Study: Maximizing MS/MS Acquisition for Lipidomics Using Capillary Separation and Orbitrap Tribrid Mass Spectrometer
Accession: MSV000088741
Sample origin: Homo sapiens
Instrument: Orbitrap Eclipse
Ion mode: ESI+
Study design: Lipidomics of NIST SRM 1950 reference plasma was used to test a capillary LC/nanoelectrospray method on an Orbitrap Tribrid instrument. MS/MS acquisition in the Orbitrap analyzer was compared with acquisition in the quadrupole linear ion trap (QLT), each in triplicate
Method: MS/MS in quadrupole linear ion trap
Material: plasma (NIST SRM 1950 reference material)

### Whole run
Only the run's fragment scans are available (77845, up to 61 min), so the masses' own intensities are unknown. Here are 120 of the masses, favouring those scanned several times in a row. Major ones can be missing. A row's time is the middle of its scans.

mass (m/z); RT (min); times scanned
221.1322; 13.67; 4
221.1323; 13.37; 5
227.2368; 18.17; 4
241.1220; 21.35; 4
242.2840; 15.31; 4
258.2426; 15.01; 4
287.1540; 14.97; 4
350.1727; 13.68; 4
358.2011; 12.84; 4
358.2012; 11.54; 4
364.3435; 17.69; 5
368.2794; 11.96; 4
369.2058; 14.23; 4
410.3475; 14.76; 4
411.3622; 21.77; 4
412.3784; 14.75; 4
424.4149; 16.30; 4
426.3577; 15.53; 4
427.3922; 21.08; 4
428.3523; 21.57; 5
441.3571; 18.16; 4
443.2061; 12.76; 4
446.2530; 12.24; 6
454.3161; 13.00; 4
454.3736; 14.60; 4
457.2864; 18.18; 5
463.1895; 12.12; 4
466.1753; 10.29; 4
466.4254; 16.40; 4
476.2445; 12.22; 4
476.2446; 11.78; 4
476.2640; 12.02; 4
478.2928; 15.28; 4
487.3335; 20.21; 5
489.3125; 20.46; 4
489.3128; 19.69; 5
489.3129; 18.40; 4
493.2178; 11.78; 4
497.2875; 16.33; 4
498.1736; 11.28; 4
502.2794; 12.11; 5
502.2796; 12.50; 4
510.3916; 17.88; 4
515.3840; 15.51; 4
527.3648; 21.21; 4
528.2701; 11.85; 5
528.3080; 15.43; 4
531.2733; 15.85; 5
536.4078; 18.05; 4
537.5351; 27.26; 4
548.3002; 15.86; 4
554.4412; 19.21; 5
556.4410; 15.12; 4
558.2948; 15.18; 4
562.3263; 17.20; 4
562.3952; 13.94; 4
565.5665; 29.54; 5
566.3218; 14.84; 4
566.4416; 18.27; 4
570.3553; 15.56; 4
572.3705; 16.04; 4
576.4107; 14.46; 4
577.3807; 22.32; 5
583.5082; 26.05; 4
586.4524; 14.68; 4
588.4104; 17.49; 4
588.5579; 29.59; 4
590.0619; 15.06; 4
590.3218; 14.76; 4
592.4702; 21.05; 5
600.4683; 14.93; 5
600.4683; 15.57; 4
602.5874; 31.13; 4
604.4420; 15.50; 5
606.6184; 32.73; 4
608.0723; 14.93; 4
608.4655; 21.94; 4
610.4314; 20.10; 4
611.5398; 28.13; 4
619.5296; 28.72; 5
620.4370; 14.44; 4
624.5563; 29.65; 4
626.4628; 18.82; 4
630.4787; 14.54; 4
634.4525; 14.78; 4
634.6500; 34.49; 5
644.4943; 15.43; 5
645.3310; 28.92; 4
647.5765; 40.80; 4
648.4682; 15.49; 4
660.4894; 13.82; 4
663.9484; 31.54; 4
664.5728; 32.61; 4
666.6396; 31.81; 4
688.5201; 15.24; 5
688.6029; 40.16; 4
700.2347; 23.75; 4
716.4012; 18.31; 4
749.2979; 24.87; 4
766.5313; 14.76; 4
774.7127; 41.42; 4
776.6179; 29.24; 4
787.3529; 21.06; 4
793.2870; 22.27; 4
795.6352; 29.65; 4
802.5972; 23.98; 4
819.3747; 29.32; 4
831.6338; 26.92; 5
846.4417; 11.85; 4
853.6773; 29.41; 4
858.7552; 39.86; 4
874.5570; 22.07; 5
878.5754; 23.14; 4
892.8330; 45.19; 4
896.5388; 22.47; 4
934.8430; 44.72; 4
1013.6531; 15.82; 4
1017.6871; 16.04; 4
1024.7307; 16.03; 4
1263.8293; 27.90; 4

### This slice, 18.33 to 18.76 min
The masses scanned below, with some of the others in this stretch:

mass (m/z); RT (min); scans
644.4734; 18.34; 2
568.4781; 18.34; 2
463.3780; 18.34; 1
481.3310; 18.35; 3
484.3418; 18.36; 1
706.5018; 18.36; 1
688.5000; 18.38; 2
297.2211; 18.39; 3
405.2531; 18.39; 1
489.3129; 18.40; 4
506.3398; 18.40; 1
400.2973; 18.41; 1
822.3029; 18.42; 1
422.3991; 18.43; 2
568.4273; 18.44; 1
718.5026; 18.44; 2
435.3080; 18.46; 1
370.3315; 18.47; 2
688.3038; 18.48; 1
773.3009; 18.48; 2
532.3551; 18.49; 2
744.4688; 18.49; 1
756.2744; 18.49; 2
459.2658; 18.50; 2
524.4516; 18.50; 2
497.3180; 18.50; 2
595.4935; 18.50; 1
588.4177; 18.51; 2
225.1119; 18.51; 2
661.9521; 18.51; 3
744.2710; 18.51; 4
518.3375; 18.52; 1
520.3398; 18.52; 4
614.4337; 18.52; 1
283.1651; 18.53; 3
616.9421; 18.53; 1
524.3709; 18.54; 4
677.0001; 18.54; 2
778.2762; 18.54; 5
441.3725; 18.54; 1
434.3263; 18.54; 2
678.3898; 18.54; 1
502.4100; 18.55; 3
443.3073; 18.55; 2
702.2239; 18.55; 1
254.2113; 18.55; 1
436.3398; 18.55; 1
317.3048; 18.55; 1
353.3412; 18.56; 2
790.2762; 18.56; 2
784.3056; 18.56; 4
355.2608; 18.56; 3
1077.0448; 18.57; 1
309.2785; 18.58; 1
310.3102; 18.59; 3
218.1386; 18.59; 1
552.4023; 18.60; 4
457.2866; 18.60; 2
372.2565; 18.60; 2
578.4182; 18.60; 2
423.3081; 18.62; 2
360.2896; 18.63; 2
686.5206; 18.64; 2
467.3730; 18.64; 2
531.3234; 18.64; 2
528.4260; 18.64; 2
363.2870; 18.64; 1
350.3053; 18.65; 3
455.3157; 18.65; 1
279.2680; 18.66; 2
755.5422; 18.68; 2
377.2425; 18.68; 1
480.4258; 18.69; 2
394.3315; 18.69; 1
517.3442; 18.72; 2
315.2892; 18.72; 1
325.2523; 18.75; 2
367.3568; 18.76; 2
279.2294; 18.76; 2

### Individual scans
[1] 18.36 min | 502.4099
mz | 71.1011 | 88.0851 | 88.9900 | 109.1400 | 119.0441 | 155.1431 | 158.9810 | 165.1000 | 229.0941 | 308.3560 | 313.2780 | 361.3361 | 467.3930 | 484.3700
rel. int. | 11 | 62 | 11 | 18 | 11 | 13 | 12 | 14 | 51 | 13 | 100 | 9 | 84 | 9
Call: No annotation.

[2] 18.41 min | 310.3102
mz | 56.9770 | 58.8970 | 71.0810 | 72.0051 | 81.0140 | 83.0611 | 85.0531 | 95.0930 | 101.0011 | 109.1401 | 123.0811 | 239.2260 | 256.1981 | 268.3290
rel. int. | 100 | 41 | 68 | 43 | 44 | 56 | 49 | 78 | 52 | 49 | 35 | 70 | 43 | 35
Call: Ion formula probably C20H40NO+. Another ion of the same compound would help confirm this.

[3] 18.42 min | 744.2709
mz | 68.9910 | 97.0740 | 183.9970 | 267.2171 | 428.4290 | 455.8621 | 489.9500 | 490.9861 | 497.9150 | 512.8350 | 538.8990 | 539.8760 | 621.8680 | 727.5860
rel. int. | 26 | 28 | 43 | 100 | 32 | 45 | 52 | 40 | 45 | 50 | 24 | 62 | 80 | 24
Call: Ion formula probably C33H46NO18+. Much of the strong signal is not assigned to this ion.

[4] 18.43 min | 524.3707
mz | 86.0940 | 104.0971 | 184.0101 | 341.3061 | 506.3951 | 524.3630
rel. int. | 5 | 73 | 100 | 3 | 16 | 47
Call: Ion formula probably C26H55NO7P+. Much of the strong signal is not assigned to this ion.

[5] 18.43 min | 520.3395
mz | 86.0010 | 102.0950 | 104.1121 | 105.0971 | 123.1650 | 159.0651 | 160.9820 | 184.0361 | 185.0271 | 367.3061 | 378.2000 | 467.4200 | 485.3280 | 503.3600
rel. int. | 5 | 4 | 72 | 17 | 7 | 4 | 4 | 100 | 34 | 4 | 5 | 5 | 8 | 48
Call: Ion formula probably C26H51NO7P+. This scan alone may not settle the call. Much of the strong signal is not assigned to this ion.

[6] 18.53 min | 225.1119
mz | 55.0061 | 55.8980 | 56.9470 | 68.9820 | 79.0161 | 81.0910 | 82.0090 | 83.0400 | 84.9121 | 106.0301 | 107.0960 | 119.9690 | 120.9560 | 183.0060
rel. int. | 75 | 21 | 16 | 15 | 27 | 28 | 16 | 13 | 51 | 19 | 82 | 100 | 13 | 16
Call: Composition C12H17O4+; not identified further. This scan alone may not settle the call. Much of the strong signal is not assigned to this ion.

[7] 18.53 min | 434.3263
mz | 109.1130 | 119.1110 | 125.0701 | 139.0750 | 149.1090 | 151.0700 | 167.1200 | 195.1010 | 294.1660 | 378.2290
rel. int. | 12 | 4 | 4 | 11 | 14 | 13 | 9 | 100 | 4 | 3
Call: Ion formula probably C26H44NO4+. (p = 0.68).
Fragment ions: m/z 139.0750 C8H11O2+ | m/z 195.1010 C11H15O3+

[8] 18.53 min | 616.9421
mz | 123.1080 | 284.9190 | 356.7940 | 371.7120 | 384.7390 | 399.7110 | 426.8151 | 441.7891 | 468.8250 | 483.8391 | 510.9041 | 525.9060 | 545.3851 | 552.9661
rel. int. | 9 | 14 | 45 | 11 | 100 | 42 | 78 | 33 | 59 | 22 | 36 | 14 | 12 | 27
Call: Reads as inorganic or metal-containing ion. (p = 0.65)

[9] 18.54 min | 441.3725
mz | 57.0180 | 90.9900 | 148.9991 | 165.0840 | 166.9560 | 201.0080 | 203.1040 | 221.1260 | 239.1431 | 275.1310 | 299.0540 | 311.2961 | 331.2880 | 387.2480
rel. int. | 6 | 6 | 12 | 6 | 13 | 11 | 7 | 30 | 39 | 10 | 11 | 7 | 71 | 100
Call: Composition C30H49O2+; not identified further. This scan alone may not settle the call. Much of the strong signal is not assigned to this ion.

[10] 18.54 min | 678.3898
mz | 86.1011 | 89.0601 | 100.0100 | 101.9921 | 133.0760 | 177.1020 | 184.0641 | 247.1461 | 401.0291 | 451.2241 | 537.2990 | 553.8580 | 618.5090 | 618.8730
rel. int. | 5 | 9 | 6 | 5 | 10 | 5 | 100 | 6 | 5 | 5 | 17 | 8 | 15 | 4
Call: Not annotated.

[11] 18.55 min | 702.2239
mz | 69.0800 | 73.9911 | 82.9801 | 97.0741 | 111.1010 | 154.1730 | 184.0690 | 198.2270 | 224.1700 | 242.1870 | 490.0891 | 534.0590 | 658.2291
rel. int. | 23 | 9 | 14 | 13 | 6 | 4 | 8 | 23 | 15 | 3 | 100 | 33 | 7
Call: Unknown.

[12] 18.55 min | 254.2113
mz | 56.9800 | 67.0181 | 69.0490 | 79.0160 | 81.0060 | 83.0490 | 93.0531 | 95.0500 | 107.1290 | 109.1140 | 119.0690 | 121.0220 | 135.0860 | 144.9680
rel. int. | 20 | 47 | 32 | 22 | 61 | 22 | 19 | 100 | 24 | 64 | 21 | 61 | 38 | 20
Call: Ion formula probably C15H28NO2+. Much of the strong signal is not assigned to this ion.

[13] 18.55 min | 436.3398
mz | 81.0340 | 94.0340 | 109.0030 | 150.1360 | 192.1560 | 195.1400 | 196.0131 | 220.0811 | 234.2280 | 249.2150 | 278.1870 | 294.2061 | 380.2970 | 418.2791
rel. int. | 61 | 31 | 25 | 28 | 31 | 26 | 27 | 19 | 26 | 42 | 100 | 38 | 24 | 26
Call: Not annotated.

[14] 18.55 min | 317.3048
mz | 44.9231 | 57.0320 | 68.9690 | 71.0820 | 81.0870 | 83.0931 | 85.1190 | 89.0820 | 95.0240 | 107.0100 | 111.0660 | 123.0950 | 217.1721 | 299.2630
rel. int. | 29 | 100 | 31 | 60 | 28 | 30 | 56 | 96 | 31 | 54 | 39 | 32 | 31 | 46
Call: Not annotated.

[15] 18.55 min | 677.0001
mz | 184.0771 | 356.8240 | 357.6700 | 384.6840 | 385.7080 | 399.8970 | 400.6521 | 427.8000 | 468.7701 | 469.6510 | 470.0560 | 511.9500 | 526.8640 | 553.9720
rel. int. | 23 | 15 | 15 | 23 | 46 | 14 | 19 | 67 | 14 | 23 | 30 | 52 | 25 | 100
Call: Reads as inorganic or metal-containing ion. (p = 0.65)

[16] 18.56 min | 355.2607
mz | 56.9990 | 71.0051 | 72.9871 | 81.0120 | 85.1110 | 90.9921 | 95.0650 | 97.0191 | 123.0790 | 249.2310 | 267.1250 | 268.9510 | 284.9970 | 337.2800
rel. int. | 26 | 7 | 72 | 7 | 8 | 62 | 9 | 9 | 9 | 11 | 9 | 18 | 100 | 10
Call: Ion formula probably C22H36NaO2+. Another ion of the same compound would help confirm this. Much of the strong signal is not assigned to this ion.

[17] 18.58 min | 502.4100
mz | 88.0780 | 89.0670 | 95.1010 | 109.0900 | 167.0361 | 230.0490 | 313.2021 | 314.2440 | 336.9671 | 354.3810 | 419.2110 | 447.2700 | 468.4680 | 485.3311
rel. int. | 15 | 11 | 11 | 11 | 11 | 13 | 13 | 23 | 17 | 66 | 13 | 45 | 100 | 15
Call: Composition C28H56NO6+; not identified further. This scan alone may not settle the call. Much of the strong signal is not assigned to this ion.

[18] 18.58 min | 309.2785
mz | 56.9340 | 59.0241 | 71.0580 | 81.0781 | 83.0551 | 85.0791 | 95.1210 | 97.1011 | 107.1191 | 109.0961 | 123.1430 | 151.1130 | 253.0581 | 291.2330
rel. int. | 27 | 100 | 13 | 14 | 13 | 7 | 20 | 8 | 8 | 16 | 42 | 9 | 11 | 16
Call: Ion formula probably C20H37O2+. Much of the strong signal is not assigned to this ion.

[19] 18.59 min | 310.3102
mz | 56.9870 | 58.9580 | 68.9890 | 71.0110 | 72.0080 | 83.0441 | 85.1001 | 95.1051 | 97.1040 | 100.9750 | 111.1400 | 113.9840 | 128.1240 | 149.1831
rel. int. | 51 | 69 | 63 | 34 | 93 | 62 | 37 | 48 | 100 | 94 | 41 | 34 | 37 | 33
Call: No annotation.

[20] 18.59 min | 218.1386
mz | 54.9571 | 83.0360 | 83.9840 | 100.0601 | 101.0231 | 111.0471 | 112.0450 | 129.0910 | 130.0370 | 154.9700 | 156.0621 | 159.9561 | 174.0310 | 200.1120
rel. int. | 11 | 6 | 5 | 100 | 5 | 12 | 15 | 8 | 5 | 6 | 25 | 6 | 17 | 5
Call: Ion formula probably C10H20NO4+.

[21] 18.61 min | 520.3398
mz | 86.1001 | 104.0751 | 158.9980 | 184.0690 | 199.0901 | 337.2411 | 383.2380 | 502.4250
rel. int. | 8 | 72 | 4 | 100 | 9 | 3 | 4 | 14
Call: Composition C26H51NO7P+; not identified further.

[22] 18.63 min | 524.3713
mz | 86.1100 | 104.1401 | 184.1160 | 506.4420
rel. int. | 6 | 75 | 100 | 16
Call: Ion formula probably C26H55NO7P+. Much of the strong signal is not assigned to this ion.

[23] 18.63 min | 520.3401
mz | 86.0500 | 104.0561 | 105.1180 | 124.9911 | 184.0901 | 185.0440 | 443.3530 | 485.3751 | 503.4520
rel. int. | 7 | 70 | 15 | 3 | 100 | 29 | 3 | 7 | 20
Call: Composition C26H51NO7P+; not identified further. This scan alone may not settle the call.

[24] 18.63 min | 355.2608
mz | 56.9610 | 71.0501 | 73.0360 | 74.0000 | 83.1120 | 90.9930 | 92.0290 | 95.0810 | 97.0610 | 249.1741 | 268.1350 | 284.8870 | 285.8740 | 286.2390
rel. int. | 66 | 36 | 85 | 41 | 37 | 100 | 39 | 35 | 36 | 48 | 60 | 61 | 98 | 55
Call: Ion formula probably C22H36NaO2+. Another ion of the same compound would help confirm this. Much of the strong signal is not assigned to this ion.

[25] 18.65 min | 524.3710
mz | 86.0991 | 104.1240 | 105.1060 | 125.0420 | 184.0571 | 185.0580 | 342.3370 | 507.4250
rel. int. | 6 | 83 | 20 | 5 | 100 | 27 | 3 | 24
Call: Ion formula probably C26H55NO7P+.

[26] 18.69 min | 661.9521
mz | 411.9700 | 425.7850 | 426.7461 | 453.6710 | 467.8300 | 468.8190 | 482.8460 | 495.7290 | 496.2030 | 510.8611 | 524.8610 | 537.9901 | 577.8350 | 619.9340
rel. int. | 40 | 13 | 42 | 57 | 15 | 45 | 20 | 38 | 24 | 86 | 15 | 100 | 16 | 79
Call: Reads as inorganic or metal-containing ion. (p = 0.65)

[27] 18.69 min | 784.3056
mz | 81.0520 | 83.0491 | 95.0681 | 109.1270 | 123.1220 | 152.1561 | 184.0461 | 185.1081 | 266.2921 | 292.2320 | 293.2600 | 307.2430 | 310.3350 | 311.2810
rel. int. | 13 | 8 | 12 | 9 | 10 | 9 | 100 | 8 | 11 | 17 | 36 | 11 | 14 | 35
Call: No confident match or formula.

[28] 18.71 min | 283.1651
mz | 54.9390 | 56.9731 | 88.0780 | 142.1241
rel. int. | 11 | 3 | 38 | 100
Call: Ion formula probably C14H23N2O4+. This scan alone may not settle the call.

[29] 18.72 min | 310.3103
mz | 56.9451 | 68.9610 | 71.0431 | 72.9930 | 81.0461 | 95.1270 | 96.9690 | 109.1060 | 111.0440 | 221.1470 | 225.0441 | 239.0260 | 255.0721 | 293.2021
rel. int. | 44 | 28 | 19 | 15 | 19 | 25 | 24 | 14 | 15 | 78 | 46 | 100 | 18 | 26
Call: Ion formula probably C20H40NO+. Much of the strong signal is not assigned to this ion.

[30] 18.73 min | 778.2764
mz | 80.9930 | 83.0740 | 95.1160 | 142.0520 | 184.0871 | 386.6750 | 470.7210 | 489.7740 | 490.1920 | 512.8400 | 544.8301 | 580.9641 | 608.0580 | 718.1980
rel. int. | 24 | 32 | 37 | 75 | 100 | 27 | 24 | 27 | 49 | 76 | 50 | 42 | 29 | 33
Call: Ion formula probably C33H48NO20+. Much of the strong signal is not assigned to this ion.

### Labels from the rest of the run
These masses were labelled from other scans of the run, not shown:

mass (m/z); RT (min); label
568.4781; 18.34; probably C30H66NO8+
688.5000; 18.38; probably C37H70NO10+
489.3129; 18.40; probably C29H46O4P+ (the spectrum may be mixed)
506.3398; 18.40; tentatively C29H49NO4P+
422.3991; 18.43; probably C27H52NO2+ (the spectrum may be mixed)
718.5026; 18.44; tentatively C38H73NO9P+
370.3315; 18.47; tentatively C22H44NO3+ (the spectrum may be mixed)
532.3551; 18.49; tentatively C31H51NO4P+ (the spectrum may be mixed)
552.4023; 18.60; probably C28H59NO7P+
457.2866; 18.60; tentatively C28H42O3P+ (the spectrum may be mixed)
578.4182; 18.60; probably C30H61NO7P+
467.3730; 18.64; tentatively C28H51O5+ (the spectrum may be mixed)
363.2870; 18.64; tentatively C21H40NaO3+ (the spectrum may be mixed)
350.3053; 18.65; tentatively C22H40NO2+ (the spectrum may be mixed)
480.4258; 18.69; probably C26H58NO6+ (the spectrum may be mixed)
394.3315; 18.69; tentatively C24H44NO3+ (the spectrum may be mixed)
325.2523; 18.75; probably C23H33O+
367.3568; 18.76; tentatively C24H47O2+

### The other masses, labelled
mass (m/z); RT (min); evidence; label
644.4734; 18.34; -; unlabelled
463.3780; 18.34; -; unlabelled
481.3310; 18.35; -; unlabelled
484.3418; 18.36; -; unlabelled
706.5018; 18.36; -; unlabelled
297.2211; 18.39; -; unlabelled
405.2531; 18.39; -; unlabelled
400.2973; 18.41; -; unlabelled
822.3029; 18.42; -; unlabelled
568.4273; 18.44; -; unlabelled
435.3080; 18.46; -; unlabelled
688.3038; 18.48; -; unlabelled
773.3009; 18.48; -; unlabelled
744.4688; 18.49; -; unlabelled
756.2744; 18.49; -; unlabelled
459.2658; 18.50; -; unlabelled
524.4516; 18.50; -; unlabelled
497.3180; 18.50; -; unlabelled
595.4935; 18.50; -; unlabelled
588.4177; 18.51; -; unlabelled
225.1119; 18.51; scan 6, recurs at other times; probably C12H17O4+ (the spectrum may be mixed) (perhaps background, or a peak's tail)
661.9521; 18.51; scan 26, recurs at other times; probably an inorganic or metal-containing ion (perhaps background, or a peak's tail)
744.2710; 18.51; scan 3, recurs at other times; tentatively C33H46NO18+ (the spectrum may be mixed) (perhaps background, or a peak's tail)
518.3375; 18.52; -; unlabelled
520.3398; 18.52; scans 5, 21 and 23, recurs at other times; tentatively C26H51NO7P+ (the spectrum may be mixed) (perhaps background, or a peak's tail)
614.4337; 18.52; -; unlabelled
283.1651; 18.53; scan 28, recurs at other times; tentatively C14H23N2O4+ (perhaps background, or a peak's tail)
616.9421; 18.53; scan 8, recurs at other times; probably an inorganic or metal-containing ion (perhaps background, or a peak's tail)
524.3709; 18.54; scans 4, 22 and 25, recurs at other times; tentatively C26H55NO7P+ (the spectrum may be mixed) (perhaps background, or a peak's tail)
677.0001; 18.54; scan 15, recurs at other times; probably an inorganic or metal-containing ion (perhaps background, or a peak's tail)
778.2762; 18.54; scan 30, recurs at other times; tentatively C33H48NO20+ (the spectrum may be mixed) (perhaps background, or a peak's tail)
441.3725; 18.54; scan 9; probably C30H49O2+ (the spectrum may be mixed)
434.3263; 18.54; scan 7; tentatively C26H44NO4+
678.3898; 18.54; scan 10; unlabelled
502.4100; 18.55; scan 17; probably C28H56NO6+ (the spectrum may be mixed)
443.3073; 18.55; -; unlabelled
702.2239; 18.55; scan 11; unlabelled
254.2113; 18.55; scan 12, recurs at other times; tentatively C15H28NO2+ (the spectrum may be mixed) (perhaps background, or a peak's tail)
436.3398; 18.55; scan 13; unlabelled
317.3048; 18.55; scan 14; unlabelled
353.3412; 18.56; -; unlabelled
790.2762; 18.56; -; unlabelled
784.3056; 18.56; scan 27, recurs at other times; unlabelled (perhaps background, or a peak's tail)
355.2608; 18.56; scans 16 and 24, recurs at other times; tentatively C22H36NaO2+ (the spectrum may be mixed) (perhaps background, or a peak's tail)
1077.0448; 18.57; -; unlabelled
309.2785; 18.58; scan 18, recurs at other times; tentatively C20H37O2+ (the spectrum may be mixed) (perhaps background, or a peak's tail)
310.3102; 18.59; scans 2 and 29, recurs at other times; tentatively C20H40NO+ (perhaps background, or a peak's tail)
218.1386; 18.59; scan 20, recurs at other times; tentatively C10H20NO4+ (perhaps background, or a peak's tail)
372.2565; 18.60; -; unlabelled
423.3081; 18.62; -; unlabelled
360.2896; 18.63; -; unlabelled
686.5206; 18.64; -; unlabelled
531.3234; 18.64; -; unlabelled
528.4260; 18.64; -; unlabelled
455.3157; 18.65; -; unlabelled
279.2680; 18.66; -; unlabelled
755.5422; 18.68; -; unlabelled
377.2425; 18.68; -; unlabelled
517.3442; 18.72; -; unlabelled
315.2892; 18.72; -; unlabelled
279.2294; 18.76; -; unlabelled